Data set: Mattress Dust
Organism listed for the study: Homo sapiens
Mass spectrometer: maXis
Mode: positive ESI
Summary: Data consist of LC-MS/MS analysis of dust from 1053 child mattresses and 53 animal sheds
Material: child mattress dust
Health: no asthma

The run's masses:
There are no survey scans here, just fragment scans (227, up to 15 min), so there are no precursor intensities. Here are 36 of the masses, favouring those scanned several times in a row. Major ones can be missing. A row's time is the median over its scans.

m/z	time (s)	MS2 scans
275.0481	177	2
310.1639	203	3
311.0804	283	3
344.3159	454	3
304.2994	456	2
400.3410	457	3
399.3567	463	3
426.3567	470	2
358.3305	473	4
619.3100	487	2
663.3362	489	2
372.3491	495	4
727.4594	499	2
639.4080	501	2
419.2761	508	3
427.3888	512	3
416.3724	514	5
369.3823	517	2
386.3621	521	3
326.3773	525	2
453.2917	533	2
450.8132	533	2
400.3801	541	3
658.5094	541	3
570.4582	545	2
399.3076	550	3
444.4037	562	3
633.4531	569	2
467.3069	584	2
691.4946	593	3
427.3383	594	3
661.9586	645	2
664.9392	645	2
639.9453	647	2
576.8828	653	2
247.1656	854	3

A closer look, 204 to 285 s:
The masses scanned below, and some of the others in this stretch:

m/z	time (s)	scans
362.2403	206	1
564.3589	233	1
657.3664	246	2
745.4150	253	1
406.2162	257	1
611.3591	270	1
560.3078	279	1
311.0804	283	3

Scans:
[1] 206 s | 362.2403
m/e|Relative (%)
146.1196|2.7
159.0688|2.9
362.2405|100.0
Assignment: Likely O=C1CCCCCNC(=O)CCCCCNC(=O)CCCCCN1 (C18H33N3O3, [M+Na]+). (p = 0.70) Likely class: Lactams. Another ion of the same compound would help confirm this.

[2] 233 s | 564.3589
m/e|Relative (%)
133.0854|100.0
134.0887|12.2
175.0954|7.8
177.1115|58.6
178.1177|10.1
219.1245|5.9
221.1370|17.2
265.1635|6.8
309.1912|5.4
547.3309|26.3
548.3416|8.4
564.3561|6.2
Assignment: Likely dodecaethylene glycol, OCCOCCOCCOCCOCCOCCOCCOCCOCCOCCOCCOCCO (C24H50O13, [M+NH4]+). (p = 0.88). Likely class: Organooxygen compounds.
Assigned peaks:
- 133.0854 = C6H13O3+ from *CCOCCOCCO
- 175.0954 = C8H15O4+
- 219.1245 = C10H19O5+
- 221.1370 = C10H21O5+ from *CCOCCOCCOCCOCCO
- 265.1635 = C12H25O6+ from *CCOCCOCCOCCOCCOCCO
- 309.1912 = C14H29O7+ from *CCOCCOCCOCCOCCOCCOCCO
- 547.3309 = C24H51O13+
- 564.3561 = C24H54NO13+ (precursor)
Chance of each structure for C24H50O13 [M+NH4]+:
- dodecaethylene glycol, OCCOCCOCCOCCOCCOCCOCCOCCOCCOCCOCCOCCO 0.88
- something else 0.12

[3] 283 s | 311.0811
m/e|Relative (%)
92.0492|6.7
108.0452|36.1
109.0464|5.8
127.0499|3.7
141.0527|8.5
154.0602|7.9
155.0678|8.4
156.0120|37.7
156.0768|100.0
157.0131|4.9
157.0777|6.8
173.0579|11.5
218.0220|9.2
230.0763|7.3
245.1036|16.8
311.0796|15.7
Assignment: Likely Sulfadimethoxine, COc1cc(NS(=O)(=O)c2ccc(N)cc2)nc(OC)n1 (C12H14N4O4S, [M+H]+). (p = 0.79). Likely class: Benzene and substituted derivatives.
Assigned peaks:
- 92.0492 = C6H6N+ from *c1ccc(N)cc1
- 108.0452 = C6H6NO+
- 154.0602 = C6H8N3O2+ from *Nc1cc(OC)nc(OC)n1
- 156.0120 = C6H6NO2S+ from *S(=O)(=O)c1ccc(N)cc1
- 156.0768 = C6H10N3O2+ from *Nc1cc(OC)nc(OC)n1
- 245.1036 = C12H13N4O2+
- 311.0796 = C12H15N4O4S+ (precursor)
Chance of each structure for C12H14N4O4S [M+H]+:
- Sulfadimethoxine, COc1cc(NS(=O)(=O)c2ccc(N)cc2)nc(OC)n1 0.79
- sulphamoprine, COc1cc(OC)nc(NS(=O)(=O)c2ccc(N)cc2)n1 0.09
- Sulfadoxine, COc1ncnc(NS(=O)(=O)c2ccc(N)cc2)c1OC 0.05
- something else 0.07

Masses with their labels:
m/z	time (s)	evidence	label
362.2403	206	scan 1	likely O=C1CCCCCNC(=O)CCCCCNC(=O)CCCCCN1, C18H33N3O3 [M+Na]+, usually a lab contaminant
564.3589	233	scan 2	likely dodecaethylene glycol, C24H50O13 [M+NH4]+, usually a lab contaminant
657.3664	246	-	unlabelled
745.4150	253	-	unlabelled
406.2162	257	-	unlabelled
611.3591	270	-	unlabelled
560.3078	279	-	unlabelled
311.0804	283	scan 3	likely Sulfadimethoxine, C12H14N4O4S [M+H]+, often an added standard